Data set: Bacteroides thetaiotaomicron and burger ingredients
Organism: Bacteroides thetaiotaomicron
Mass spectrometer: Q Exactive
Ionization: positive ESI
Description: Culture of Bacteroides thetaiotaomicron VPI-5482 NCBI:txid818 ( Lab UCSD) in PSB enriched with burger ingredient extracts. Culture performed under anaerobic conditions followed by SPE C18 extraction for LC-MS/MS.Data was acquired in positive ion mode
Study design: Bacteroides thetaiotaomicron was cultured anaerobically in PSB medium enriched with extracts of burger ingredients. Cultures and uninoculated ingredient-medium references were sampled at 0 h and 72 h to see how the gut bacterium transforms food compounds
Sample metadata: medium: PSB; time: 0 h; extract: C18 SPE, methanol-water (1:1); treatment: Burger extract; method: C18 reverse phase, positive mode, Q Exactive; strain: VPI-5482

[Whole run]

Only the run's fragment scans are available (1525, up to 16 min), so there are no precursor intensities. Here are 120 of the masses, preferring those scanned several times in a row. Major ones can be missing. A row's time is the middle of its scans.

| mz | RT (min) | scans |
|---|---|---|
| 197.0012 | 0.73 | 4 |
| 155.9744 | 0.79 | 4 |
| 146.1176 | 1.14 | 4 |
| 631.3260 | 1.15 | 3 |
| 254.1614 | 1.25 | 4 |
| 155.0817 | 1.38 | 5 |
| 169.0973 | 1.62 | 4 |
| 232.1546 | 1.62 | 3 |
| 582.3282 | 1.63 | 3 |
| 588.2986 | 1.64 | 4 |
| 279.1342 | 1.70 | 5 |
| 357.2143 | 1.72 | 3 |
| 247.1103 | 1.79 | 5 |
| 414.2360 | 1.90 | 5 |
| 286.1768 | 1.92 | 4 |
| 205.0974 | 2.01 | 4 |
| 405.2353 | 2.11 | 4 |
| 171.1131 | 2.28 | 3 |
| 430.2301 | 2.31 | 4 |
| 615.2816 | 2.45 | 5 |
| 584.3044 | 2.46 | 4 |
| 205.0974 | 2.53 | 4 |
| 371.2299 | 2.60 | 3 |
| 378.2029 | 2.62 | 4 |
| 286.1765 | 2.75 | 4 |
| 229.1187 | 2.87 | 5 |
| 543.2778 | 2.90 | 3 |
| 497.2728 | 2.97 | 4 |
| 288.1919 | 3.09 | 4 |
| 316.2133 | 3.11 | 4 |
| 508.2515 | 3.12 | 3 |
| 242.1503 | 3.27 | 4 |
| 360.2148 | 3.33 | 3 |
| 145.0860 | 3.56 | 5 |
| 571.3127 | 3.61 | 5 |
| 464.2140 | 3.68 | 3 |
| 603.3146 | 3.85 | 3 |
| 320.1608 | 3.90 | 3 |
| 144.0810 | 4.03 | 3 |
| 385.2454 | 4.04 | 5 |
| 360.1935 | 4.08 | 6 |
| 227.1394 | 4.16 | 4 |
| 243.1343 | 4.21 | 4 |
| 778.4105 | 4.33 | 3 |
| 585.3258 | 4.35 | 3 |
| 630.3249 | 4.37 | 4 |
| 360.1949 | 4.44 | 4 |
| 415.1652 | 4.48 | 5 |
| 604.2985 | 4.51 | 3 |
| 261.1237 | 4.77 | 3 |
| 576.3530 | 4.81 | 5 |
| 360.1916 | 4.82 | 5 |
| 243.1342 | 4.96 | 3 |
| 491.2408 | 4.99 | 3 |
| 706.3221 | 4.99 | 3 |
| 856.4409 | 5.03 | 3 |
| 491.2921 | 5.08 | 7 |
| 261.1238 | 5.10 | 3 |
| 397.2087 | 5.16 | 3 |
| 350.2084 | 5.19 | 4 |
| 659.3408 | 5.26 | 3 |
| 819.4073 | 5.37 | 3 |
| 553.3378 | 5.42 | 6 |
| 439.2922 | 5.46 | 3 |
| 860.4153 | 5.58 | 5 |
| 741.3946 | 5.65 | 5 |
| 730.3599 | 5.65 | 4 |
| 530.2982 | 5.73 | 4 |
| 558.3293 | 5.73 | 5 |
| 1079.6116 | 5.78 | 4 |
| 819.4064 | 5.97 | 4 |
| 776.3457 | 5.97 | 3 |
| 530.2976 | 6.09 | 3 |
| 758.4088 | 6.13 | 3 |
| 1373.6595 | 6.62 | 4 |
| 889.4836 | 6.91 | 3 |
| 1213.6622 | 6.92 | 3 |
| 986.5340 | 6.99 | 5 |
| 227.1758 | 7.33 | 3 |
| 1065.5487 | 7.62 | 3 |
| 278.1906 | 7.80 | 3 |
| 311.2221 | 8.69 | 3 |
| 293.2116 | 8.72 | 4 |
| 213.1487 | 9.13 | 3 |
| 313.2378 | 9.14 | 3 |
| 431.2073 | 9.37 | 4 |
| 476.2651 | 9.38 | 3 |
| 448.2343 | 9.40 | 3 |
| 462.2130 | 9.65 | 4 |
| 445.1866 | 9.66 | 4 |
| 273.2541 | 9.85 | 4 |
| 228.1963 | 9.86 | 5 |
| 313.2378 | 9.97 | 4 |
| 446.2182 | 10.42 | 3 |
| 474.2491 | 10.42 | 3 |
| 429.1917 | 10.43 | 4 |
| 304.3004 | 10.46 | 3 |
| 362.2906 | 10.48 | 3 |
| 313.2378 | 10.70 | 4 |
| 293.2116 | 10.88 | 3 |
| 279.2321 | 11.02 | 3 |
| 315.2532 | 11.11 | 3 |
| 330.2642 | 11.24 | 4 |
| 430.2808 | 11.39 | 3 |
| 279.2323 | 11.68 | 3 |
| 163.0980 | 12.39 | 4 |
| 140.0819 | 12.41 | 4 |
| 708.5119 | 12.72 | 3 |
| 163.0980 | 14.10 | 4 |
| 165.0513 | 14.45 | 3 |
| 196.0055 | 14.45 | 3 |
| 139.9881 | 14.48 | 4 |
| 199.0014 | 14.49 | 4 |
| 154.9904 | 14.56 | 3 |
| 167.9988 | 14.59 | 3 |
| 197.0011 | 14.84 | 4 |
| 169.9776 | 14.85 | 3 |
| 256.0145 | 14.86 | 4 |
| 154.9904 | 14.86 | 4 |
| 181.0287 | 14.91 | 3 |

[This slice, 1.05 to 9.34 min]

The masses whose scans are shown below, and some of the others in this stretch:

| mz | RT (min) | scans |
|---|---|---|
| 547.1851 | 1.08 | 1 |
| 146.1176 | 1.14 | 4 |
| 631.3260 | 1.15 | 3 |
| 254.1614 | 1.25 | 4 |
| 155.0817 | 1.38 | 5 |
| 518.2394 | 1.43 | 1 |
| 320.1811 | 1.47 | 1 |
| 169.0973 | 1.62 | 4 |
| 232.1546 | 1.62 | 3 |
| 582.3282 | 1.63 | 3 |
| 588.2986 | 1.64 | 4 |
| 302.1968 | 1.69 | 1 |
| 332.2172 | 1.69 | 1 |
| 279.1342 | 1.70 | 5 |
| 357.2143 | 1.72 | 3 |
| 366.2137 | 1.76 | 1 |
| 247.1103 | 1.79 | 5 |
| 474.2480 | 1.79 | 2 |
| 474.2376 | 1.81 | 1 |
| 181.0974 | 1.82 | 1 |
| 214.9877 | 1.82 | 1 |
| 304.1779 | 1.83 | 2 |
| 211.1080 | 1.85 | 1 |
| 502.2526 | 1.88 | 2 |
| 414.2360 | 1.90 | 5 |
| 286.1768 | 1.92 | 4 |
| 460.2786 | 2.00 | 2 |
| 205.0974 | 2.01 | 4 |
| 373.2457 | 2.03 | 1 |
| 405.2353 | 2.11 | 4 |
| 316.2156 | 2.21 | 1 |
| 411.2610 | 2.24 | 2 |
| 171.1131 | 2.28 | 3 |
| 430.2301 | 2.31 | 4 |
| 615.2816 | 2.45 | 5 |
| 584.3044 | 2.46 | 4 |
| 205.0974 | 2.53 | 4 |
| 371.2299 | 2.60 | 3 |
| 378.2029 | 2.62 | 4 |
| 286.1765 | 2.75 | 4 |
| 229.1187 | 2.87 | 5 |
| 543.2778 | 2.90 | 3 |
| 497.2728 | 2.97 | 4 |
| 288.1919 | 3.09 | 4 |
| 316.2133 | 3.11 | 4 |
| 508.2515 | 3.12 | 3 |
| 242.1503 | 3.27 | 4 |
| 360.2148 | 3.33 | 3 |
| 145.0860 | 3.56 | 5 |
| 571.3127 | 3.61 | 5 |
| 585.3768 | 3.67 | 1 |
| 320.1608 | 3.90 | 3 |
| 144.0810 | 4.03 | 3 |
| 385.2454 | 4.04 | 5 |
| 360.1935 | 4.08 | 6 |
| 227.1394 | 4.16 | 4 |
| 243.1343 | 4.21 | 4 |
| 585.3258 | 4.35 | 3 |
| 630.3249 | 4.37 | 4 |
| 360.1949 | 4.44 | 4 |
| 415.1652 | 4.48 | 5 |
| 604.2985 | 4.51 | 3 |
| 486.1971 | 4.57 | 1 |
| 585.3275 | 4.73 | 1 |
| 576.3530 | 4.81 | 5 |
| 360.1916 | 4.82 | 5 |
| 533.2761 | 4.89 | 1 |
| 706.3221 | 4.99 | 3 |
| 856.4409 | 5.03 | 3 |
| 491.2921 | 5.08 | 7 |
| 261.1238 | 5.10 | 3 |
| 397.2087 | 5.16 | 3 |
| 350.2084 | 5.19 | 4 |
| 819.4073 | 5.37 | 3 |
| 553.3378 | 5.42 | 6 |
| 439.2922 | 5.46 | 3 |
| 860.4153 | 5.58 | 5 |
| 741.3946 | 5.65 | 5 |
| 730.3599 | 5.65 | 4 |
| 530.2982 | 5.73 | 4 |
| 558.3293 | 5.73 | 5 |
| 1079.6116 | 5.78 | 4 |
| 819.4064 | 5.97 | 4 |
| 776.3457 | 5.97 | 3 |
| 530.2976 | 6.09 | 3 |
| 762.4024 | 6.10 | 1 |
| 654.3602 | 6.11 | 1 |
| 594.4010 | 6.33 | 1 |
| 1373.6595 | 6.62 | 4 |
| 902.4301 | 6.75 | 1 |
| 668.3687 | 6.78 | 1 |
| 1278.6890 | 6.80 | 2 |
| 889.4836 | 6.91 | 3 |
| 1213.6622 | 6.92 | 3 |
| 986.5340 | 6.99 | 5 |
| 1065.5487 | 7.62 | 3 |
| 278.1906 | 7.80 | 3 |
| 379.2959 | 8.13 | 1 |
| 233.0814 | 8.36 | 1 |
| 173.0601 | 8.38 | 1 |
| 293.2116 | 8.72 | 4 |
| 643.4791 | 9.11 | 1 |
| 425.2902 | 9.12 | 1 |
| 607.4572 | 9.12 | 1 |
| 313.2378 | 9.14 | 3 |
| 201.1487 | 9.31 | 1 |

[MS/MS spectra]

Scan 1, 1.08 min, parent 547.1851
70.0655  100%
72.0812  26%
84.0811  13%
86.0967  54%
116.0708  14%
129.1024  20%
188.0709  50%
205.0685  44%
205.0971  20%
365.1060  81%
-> By mass alone: 129.1024 C6H13N2O+, 116.0708 C5H10NO2+, 86.0967 C5H12N+, 84.0811 C5H10N+, 72.0812 C4H10N+, 70.0655 C4H8N+.

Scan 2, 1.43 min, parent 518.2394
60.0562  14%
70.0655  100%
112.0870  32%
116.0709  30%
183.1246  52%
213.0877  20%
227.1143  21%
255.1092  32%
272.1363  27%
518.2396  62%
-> By mass alone: 116.0709 C5H10NO2+, 112.0870 C5H10N3+, 70.0655 C4H8N+.

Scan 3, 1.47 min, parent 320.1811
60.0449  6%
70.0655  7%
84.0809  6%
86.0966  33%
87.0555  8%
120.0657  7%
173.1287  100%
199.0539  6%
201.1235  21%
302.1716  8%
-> C13H26N3O6+; most likely C13H25N3O6 as [M+H]+. No structure assigned. Estimated probability 0.97.
Peaks:
- 60.0449 C2H6NO+
- 70.0655 C4H8N+
- 84.0809 C5H10N+
- 86.0966 C5H12N+
- 87.0555 C3H7N2O+
- 120.0657 C4H10NO3+
- 173.1287 C8H17N2O2+
- 201.1235 C9H17N2O3+
- 302.1716 C13H24N3O5+

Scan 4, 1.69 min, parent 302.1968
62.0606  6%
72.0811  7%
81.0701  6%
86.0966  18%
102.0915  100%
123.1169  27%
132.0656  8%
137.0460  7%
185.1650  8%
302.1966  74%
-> C15H28NO5+; most likely C15H27NO5 as [M+H]+. No structure assigned. Estimated probability 0.71.
Peaks:
- 62.0606 C2H8NO+
- 72.0811 C4H10N+
- 81.0701 C6H9+
- 86.0966 C5H12N+
- 102.0915 C5H12NO+
- 123.1169 C9H15+
- 132.0656 C5H10NO3+
- 302.1966 precursor
Possible structures for C15H27NO5 [M+H]+ (probability):
- CC1(C)CC(OC(=O)CCC(=O)O)CC(C)(C)N1CCO, p=18%
- CCON1C(C)(C)CC(OC(=O)CCC(=O)O)CC1(C)C, p=5%
- not listed, p=77%

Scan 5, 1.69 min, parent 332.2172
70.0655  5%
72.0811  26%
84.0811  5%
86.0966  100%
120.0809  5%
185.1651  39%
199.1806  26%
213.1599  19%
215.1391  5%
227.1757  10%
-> C15H30N3O5+; most likely C15H29N3O5 as [M+H]+. No structure assigned. Estimated probability 0.98.
Peaks:
- 70.0655 C4H8N+
- 72.0811 C4H10N+
- 84.0811 C5H10N+
- 86.0966 C5H12N+
- 120.0809 C8H10N+
- 185.1651 C10H21N2O+
- 199.1806 C11H23N2O+
- 213.1599 C11H21N2O2+
- 215.1391 C10H19N2O3+
- 227.1757 C12H23N2O2+
Possible structures for C15H29N3O5 [M+H]+ (probability):
- Ile-Ile-Ser, CCC(C)C(N)C(=O)NC(C(=O)NC(CO)C(=O)O)C(C)CC, p=9%
- Ile-Leu-Ser, CCC(C)C(N)C(=O)NC(CC(C)C)C(=O)NC(CO)C(=O)O, p=8%
- Leu-Ile-Ser, CCC(C)C(NC(=O)C(N)CC(C)C)C(=O)NC(CO)C(=O)O, p=7%
- Leu-Leu-Ser, CC(C)CC(N)C(=O)NC(CC(C)C)C(=O)NC(CO)C(=O)O, p=5%
- not listed, p=71%

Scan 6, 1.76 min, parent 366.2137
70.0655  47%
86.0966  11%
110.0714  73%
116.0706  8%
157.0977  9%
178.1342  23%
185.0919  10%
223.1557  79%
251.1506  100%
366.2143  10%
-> C17H28N5O4+; most likely C17H27N5O4 as [M+H]+. No structure assigned. Estimated probability 1.00.
Peaks:
- 70.0655 C4H8N+
- 86.0966 C5H12N+
- 110.0714 C5H8N3+
- 116.0706 C5H10NO2+
- 157.0977 C7H13N2O2+
- 178.1342 C10H16N3+
- 185.0919 C8H13N2O3+
- 223.1557 C11H19N4O+
- 251.1506 C12H19N4O2+
- 366.2143 precursor
Possible structures for C17H27N5O4 [M+H]+ (probability):
- CCC(C)C(NC(=O)C(N)Cc1cnc[nH]1)C(=O)N1CCCC1C(=O)O, p=17%
- CC(C)CC(NC(=O)C(N)Cc1cnc[nH]1)C(=O)N1CCCC1C(=O)O, p=16%
- not listed, p=67%

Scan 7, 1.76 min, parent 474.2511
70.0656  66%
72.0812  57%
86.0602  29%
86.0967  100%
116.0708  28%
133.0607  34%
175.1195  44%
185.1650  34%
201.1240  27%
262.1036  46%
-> By mass alone: 116.0708 C5H10NO2+, 86.0967 C5H12N+, 86.0602 C4H8NO+, 72.0812 C4H10N+, 70.0656 C4H8N+.

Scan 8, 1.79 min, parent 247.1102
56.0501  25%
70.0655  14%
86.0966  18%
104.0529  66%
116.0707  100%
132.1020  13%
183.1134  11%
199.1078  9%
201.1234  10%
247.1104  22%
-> [M+H]+ of C10H18N2O3S; probably Methionylproline, CSCCC(N)C(=O)N1CCCC1C(=O)O or a near isomer. Estimated probability 0.75.
Peaks:
- 56.0501 C3H6N+
- 70.0655 C4H8N+
- 86.0966 C5H12N+
- 104.0529 C4H10NS+
- 116.0707 C5H10NO2+
- 132.1020 C6H14NO2+
- 183.1134 C9H15N2O2+
- 199.1078 C9H15N2O3+
- 201.1234 C9H17N2O3+
- 247.1104 precursor

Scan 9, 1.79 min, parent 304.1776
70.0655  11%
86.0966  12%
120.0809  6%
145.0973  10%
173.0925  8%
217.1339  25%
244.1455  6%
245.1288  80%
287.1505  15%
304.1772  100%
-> [M+H]+ of C15H21N5O2; probably N=C(N)NCCCC1NC(=O)C(Cc2ccccc2)NC1=O or a near isomer. Estimated probability 0.73.
Peaks:
- 70.0655 C4H8N+
- 86.0966 C5H12N+
- 120.0809 C8H10N+
- 145.0973 C6H13N2O2+
- 217.1339 C13H17N2O+
- 244.1455 C14H18N3O+
- 245.1288 C14H17N2O2+
- 287.1505 C15H19N4O2+
- 304.1772 precursor

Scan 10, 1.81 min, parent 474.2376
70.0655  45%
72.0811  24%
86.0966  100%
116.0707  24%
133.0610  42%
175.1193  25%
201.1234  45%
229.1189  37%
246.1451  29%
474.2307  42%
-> By mass alone: 116.0707 C5H10NO2+, 86.0966 C5H12N+, 72.0811 C4H10N+, 70.0655 C4H8N+.

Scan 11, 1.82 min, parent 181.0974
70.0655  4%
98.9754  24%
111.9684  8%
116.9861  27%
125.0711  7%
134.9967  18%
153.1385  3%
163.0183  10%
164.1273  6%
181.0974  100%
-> Composition C9H13N2O2+; not identified further. This scan alone may not settle the call.

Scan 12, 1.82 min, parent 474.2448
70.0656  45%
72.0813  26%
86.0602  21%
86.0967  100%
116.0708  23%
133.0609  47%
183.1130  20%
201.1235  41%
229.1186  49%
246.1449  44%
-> Ranked ion formulas (unconfirmed): C21H36N3O9+ 0.52. Top candidate: [M+H]+ of C21H35N3O9. If C21H36N3O9+: fragments: 246.1449 C10H20N3O4+, 229.1186 C10H17N2O4+, 201.1235 C9H17N2O3+, 183.1130 C9H15N2O2+, 133.0609 C4H9N2O3+, 116.0708 C5H10NO2+, 86.0967 C5H12N+, 86.0602 C4H8NO+, 72.0813 C4H10N+, 70.0656 C4H8N+.

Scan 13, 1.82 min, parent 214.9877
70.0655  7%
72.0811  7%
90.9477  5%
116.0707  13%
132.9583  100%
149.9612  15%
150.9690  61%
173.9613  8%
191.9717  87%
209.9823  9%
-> Reads as inorganic or metal-containing ion. Estimated probability 0.80.

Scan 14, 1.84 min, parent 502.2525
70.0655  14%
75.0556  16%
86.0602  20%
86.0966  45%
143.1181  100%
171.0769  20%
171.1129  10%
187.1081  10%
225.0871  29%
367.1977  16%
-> Tentative composition C21H36N5O9+. Estimated probability 0.53.
Peaks:
- 70.0655 C4H8N+
- 75.0556 C2H7N2O+
- 86.0602 C4H8NO+
- 86.0966 C5H12N+
- 143.1181 C7H15N2O+
- 171.0769 C7H11N2O3+
- 171.1129 C8H15N2O2+
- 187.1081 C8H15N2O3+
- 225.0871 C10H13N2O4+

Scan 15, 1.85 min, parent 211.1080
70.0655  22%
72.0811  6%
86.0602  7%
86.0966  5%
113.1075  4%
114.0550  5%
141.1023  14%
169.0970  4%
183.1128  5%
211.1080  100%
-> Tentatively Cyclic-Pro-hyp, O=C1C2CC(O)CN2C(=O)C2CCCN12 or a related isomer (C10H14N2O3, [M+H]+). Estimated probability 0.68.
Peaks:
- 70.0655 C4H8N+
- 72.0811 C4H10N+
- 86.0602 C4H8NO+
- 86.0966 C5H12N+
- 113.1075 C6H13N2+
- 114.0550 C5H8NO2+
- 141.1023 C7H13N2O+
- 169.0970 C8H13N2O2+
- 183.1128 C9H15N2O2+
- 211.1080 precursor

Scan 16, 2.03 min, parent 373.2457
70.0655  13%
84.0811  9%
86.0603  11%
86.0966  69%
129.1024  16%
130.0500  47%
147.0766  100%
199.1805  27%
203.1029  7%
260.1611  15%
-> Tentatively Ile-Ile-Gln, CCC(C)C(N)C(=O)NC(C(=O)NC(CCC(N)=O)C(=O)O)C(C)CC or a related isomer (C17H32N4O5, [M+H]+). Estimated probability 0.52.
Peaks:
- 70.0655 C4H8N+
- 84.0811 C5H10N+
- 86.0603 C4H8NO+
- 86.0966 C5H12N+
- 129.1024 C6H13N2O+
- 130.0500 C5H8NO3+
- 147.0766 C5H11N2O3+
- 199.1805 C11H23N2O+
- 203.1029 C8H15N2O4+
- 260.1611 C11H22N3O4+
Possible structures for C17H32N4O5 [M+H]+ (probability):
- Ile-Ile-Gln, CCC(C)C(N)C(=O)NC(C(=O)NC(CCC(N)=O)C(=O)O)C(C)CC, p=12%
- Ile-Leu-Gln, CCC(C)C(N)C(=O)NC(CC(C)C)C(=O)NC(CCC(N)=O)C(=O)O, p=4%
- Leu-Leu-Gln, CC(C)CC(N)C(=O)NC(CC(C)C)C(=O)NC(CCC(N)=O)C(=O)O, p=3%
- not listed, p=81%

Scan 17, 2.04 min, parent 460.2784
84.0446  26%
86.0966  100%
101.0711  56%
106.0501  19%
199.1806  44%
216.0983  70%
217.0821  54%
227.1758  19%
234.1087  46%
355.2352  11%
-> By mass alone: 106.0501 C3H8NO3+, 101.0711 C4H9N2O+, 86.0966 C5H12N+, 84.0446 C4H6NO+.

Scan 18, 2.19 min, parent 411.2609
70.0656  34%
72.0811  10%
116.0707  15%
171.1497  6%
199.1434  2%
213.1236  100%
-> [M+H]+ of C20H34N4O5; probably CC(C)C(N)C(=O)NC(C(=O)N1CCCC1C(=O)N1CCCC1C(=O)O)C(C)C or a near isomer. Estimated probability 0.76. Class: Polypeptides.
Peaks:
- 70.0656 C4H8N+
- 72.0811 C4H10N+
- 116.0707 C5H10NO2+
- 171.1497 C9H19N2O+
- 213.1236 C10H17N2O3+

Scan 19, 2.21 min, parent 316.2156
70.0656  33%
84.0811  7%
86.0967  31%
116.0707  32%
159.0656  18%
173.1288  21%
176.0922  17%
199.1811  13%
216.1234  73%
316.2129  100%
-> By mass alone: 116.0707 C5H10NO2+, 86.0967 C5H12N+, 84.0811 C5H10N+, 70.0656 C4H8N+.

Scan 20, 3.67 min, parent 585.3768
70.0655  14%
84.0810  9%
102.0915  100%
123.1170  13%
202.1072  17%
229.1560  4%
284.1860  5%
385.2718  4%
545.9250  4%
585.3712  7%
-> Tentative composition C30H53N2O9+. Estimated probability 0.69.
Peaks:
- 70.0655 C4H8N+
- 84.0810 C5H10N+
- 102.0915 C5H12NO+
- 123.1170 C9H15+
- 202.1072 C9H16NO4+
- 284.1860 C15H26NO4+
- 585.3712 precursor
Possible structures for C30H52N2O9 [M+H]+ (probability):
- CC1(C)CC(OC(=O)CCC(=O)OC2CC(C)(C)N(CCOC(=O)CCC(=O)O)C(C)(C)C2)CC(C)(C)N1CCO (in silico), p=10%
- not listed, p=90%

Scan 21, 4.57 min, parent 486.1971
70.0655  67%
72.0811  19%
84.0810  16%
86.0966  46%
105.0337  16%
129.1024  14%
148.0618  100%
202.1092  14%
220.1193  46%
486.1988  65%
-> By mass alone: 148.0618 C6H6N5+, 129.1024 C6H13N2O+, 86.0966 C5H12N+, 84.0810 C5H10N+, 72.0811 C4H10N+, 70.0655 C4H8N+.

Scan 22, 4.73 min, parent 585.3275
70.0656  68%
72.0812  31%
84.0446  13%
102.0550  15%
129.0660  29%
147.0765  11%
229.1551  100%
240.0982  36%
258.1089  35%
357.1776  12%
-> C26H45N6O9+; most likely C26H44N6O9 as [M+H]+. No structure assigned. Estimated probability 0.82.
Peaks:
- 70.0656 C4H8N+
- 72.0812 C4H10N+
- 84.0446 C4H6NO+
- 102.0550 C4H8NO2+
- 129.0660 C5H9N2O2+
- 147.0765 C5H11N2O3+
- 229.1551 C11H21N2O3+
- 240.0982 C10H14N3O4+
- 258.1089 C10H16N3O5+
- 357.1776 C15H25N4O6+

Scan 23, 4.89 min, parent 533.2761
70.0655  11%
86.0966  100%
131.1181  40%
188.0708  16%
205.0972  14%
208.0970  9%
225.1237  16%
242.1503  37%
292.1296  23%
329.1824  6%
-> By mass alone: 131.1181 C6H15N2O+, 86.0966 C5H12N+, 70.0655 C4H8N+. Ranked ion formulas (unconfirmed): C30H37N4O5+ 0.20.

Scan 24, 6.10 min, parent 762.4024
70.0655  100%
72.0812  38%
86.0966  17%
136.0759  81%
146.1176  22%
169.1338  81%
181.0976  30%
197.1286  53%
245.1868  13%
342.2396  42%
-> By mass alone: 169.1338 C9H17N2O+, 146.1176 C7H16NO2+, 136.0759 C8H10NO+, 86.0966 C5H12N+, 72.0812 C4H10N+, 70.0655 C4H8N+.

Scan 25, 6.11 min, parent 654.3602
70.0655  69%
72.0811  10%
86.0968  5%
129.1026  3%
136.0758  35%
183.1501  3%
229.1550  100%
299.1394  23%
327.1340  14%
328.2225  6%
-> By mass alone: 136.0758 C8H10NO+, 72.0811 C4H10N+, 70.0655 C4H8N+.

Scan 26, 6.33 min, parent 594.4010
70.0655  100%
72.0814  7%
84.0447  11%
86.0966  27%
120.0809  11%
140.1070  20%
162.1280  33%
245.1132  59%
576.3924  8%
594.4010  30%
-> C33H56NO8+; most likely C33H55NO8 as [M+H]+. No structure assigned. Estimated probability 0.87.
Peaks:
- 70.0655 C4H8N+
- 72.0814 C4H10N+
- 84.0447 C4H6NO+
- 86.0966 C5H12N+
- 120.0809 C8H10N+
- 140.1070 C8H14NO+
- 162.1280 C11H16N+
- 594.4010 precursor

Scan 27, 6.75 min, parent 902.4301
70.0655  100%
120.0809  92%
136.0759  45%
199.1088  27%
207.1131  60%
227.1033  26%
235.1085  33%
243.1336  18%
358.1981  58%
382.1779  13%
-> Tentatively CC(C)CC(NC(=O)C(CCC(=O)O)NC(=O)C1CCCN1C(=O)C(Cc1ccc(O)cc1)NC(=O)C(Cc1ccccc1)NC(=O)C(Cc1ccc(O)cc1)NC(=O)C(C)N)C(=O)O or a related isomer (C46H59N7O12, [M+H]+). Estimated probability 0.52.
Peaks:
- 70.0655 C4H8N+
- 120.0809 C8H10N+
- 136.0759 C8H10NO+
- 199.1088 C9H15N2O3+
- 207.1131 C11H15N2O2+
- 235.1085 C12H15N2O3+
- 243.1336 C11H19N2O4+
- 382.1779 C22H20N7+
Possible structures for C46H59N7O12 [M+H]+ (probability):
- CC(C)CC(NC(=O)C(CCC(=O)O)NC(=O)C1CCCN1C(=O)C(Cc1ccc(O)cc1)NC(=O)C(Cc1ccccc1)NC(=O)C(Cc1ccc(O)cc1)NC(=O)C(C)N)C(=O)O, p=28%
- not listed, p=72%

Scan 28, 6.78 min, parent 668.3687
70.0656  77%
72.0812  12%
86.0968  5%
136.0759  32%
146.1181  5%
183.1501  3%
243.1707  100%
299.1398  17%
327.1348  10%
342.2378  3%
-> By mass alone: 136.0759 C8H10NO+, 72.0812 C4H10N+, 70.0656 C4H8N+.

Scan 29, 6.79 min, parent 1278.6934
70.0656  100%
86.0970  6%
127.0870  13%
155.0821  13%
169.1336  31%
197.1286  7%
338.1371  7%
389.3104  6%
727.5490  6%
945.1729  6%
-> By mass alone: 169.1336 C9H17N2O+, 155.0821 C7H11N2O2+, 127.0870 C6H11N2O+, 86.0970 C5H12N+, 70.0656 C4H8N+.

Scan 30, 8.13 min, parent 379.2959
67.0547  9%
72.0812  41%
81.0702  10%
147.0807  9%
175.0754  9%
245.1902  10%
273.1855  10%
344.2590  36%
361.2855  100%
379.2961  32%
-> C22H39N2O3+; most likely C22H38N2O3 as [M+H]+. No structure assigned. Estimated probability 0.89.
Peaks:
- 67.0547 C5H7+
- 72.0812 C4H10N+
- 81.0702 C6H9+
- 147.0807 C10H11O+
- 175.0754 C11H11O2+
- 245.1902 C17H25O+
- 344.2590 C22H34NO2+
- 361.2855 C22H37N2O2+
- 379.2961 precursor

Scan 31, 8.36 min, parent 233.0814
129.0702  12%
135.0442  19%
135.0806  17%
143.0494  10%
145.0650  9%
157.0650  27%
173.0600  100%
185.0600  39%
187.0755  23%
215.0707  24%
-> Composition C13H13O4+; not identified further. Estimated probability 1.00.
Peaks:
- 129.0702 C10H9+
- 135.0442 C8H7O2+
- 135.0806 C9H11O+
- 143.0494 C10H7O+
- 145.0650 C10H9O+
- 157.0650 C11H9O+
- 173.0600 C11H9O2+
- 185.0600 C12H9O2+
- 187.0755 C12H11O2+
- 215.0707 C13H11O3+

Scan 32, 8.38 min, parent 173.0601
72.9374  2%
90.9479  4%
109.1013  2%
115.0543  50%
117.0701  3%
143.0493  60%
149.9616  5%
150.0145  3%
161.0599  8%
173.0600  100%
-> Composition C11H9O2+; not identified further. Estimated probability 1.00.
Peaks:
- 115.0543 C9H7+
- 117.0701 C9H9+
- 143.0493 C10H7O+
- 173.0600 precursor

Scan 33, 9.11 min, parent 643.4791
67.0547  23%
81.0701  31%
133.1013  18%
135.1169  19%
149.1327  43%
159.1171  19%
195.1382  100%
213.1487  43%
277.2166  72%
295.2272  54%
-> Composition C36H67O9+; not identified further. This ion alone may not settle the call. Estimated probability 0.91.
Peaks:
- 67.0547 C5H7+
- 81.0701 C6H9+
- 133.1013 C10H13+
- 135.1169 C10H15+
- 149.1327 C11H17+
- 159.1171 C12H15+
- 195.1382 C12H19O2+
- 213.1487 C12H21O3+
- 277.2166 C18H29O2+
- 295.2272 C18H31O3+

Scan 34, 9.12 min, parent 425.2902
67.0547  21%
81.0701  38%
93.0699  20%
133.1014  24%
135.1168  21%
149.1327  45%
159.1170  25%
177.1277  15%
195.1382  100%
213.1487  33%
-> Composition C24H41O6+; not identified further. Estimated probability 0.97.
Peaks:
- 67.0547 C5H7+
- 81.0701 C6H9+
- 93.0699 C7H9+
- 133.1014 C10H13+
- 135.1168 C10H15+
- 149.1327 C11H17+
- 159.1170 C12H15+
- 177.1277 C12H17O+
- 195.1382 C12H19O2+
- 213.1487 C12H21O3+

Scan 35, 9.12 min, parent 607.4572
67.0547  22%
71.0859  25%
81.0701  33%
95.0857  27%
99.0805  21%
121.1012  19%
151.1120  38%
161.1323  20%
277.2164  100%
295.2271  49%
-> Composition C36H63O7+; not identified further. This ion alone may not settle the call. Estimated probability 0.94.
Peaks:
- 67.0547 C5H7+
- 71.0859 C5H11+
- 81.0701 C6H9+
- 95.0857 C7H11+
- 99.0805 C6H11O+
- 121.1012 C9H13+
- 151.1120 C10H15O+
- 161.1323 C12H17+
- 277.2164 C18H29O2+
- 295.2271 C18H31O3+

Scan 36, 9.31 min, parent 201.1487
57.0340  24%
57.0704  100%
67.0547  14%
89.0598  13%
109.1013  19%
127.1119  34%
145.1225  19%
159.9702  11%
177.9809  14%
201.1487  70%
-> Composition C11H21O3+; not identified further. Estimated probability 1.00.
Peaks:
- 57.0340 C3H5O+
- 57.0704 C4H9+
- 67.0547 C5H7+
- 109.1013 C8H13+
- 127.1119 C8H15O+
- 145.1225 C8H17O2+
- 201.1487 precursor

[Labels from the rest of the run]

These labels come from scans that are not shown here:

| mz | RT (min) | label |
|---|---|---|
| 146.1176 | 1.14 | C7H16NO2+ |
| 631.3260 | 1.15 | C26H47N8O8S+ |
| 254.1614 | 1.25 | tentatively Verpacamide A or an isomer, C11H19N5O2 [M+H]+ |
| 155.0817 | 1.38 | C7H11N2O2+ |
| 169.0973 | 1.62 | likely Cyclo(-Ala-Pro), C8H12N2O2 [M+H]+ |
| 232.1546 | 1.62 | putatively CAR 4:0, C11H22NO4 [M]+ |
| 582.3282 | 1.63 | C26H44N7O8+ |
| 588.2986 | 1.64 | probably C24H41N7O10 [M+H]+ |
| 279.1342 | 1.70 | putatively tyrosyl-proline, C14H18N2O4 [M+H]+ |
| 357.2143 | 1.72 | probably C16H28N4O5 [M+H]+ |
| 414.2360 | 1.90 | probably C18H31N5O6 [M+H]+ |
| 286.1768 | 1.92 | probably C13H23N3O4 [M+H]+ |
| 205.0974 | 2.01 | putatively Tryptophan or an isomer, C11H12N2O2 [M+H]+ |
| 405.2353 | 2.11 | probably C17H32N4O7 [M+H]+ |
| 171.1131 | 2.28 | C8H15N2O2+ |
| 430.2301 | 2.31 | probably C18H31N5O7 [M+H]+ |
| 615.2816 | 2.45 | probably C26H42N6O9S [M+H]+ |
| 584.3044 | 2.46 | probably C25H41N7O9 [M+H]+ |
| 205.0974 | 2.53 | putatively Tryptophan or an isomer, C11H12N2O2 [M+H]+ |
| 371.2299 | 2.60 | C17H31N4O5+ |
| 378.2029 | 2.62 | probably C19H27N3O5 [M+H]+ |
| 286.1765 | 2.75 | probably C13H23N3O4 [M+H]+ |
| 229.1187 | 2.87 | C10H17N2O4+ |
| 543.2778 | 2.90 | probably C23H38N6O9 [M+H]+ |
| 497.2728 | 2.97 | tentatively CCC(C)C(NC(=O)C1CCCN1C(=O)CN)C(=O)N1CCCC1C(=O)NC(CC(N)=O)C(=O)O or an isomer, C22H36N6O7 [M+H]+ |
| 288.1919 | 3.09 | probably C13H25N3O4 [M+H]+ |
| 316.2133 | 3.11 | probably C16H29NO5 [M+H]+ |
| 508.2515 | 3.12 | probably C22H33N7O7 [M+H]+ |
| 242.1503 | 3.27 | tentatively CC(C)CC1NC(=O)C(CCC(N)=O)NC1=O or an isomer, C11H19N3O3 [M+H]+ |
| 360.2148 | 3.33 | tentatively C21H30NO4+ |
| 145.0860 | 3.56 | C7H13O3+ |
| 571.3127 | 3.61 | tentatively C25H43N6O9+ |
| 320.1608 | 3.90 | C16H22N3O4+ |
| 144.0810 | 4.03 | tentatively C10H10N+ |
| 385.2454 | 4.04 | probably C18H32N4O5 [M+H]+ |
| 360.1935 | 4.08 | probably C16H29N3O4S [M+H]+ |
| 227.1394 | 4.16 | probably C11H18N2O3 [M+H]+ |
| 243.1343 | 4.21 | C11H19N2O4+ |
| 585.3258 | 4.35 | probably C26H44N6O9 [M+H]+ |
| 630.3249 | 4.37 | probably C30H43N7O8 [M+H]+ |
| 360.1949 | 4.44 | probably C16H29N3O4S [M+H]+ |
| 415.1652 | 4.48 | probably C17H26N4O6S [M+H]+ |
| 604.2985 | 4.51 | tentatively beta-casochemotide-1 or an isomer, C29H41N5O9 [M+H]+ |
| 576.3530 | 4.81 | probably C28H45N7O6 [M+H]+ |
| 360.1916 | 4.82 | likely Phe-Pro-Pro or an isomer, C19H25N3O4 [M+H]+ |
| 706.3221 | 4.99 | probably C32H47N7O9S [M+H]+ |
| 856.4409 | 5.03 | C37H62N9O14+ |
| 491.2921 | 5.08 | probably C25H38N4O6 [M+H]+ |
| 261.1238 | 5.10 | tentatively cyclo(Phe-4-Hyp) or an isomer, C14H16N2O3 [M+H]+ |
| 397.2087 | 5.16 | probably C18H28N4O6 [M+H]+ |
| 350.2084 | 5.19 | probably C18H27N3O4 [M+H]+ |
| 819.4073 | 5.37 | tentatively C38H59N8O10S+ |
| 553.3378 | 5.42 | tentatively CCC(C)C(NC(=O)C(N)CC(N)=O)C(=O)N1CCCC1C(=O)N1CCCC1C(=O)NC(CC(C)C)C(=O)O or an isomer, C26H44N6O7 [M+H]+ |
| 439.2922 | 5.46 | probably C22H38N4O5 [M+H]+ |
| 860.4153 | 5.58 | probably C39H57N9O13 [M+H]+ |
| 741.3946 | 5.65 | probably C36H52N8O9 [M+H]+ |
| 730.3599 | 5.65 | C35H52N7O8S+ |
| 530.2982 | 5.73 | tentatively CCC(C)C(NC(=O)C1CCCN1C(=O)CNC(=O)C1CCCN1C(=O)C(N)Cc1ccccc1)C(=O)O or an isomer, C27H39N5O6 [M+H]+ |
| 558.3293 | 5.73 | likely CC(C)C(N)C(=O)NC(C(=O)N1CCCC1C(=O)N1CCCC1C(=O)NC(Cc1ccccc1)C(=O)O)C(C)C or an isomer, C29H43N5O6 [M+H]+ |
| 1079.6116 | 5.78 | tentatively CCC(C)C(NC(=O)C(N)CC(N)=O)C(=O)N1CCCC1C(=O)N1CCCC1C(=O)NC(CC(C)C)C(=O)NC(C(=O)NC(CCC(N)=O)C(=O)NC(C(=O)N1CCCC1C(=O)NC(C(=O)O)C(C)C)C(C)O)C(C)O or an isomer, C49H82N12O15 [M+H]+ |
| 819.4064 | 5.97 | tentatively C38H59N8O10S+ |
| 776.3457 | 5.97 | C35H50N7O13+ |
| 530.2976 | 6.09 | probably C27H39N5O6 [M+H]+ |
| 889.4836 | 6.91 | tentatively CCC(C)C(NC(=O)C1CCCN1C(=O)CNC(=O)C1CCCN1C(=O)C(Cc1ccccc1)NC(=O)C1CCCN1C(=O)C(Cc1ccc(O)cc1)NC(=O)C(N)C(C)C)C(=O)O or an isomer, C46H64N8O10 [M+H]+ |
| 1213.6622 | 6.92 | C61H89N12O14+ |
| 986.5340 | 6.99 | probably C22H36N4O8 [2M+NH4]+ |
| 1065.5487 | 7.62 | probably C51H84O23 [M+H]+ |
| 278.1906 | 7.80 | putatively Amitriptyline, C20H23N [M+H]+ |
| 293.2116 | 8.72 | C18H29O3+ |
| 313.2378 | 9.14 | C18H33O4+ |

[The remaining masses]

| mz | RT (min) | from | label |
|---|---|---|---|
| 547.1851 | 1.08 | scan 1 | unlabelled |
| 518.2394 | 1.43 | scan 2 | unlabelled |
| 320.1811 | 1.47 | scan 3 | probably C13H25N3O6 [M+H]+ |
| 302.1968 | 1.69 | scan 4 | probably C15H27NO5 [M+H]+ |
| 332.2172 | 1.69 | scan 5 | probably C15H29N3O5 [M+H]+ |
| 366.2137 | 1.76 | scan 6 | probably C17H27N5O4 [M+H]+ |
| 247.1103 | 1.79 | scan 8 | likely Methionylproline or an isomer, C10H18N2O3S [M+H]+ |
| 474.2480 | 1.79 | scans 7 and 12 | unlabelled |
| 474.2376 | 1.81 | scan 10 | unlabelled |
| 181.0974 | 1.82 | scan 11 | probably C9H13N2O2+ |
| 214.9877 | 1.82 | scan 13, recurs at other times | probably an inorganic or metal-containing ion (perhaps background, or a peak's tail) |
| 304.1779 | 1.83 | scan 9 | likely N=C(N)NCCCC1NC(=O)C(Cc2ccccc2)NC1=O or an isomer, C15H21N5O2 [M+H]+ |
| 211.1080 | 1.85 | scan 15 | tentatively Cyclic-Pro-hyp or an isomer, C10H14N2O3 [M+H]+ |
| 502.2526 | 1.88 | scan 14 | tentatively C21H36N5O9+ |
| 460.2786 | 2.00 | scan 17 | unlabelled |
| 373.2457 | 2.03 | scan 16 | tentatively Ile-Ile-Gln or an isomer, C17H32N4O5 [M+H]+ |
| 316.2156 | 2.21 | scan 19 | unlabelled |
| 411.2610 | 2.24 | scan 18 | likely CC(C)C(N)C(=O)NC(C(=O)N1CCCC1C(=O)N1CCCC1C(=O)O)C(C)C or an isomer, C20H34N4O5 [M+H]+ |
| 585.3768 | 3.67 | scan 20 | tentatively C30H53N2O9+ |
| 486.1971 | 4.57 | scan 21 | unlabelled |
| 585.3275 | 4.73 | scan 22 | probably C26H44N6O9 [M+H]+ |
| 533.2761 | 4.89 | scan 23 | unlabelled |
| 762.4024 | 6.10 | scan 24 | unlabelled |
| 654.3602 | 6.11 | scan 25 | unlabelled |
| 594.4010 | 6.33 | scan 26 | probably C33H55NO8 [M+H]+ |
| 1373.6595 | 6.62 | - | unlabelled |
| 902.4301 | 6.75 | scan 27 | tentatively CC(C)CC(NC(=O)C(CCC(=O)O)NC(=O)C1CCCN1C(=O)C(Cc1ccc(O)cc1)NC(=O)C(Cc1ccccc1)NC(=O)C(Cc1ccc(O)cc1)NC(=O)C(C)N)C(=O)O or an isomer, C46H59N7O12 [M+H]+ |
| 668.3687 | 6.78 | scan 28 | unlabelled |
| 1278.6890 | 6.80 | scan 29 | unlabelled |
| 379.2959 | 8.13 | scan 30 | probably C22H38N2O3 [M+H]+ |
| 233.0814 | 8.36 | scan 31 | C13H13O4+ |
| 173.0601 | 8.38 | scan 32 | C11H9O2+ |
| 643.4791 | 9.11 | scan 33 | probably C36H67O9+ |
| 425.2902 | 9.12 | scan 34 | C24H41O6+ |
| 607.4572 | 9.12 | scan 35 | probably C36H63O7+ |
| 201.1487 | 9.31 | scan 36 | C11H21O3+ |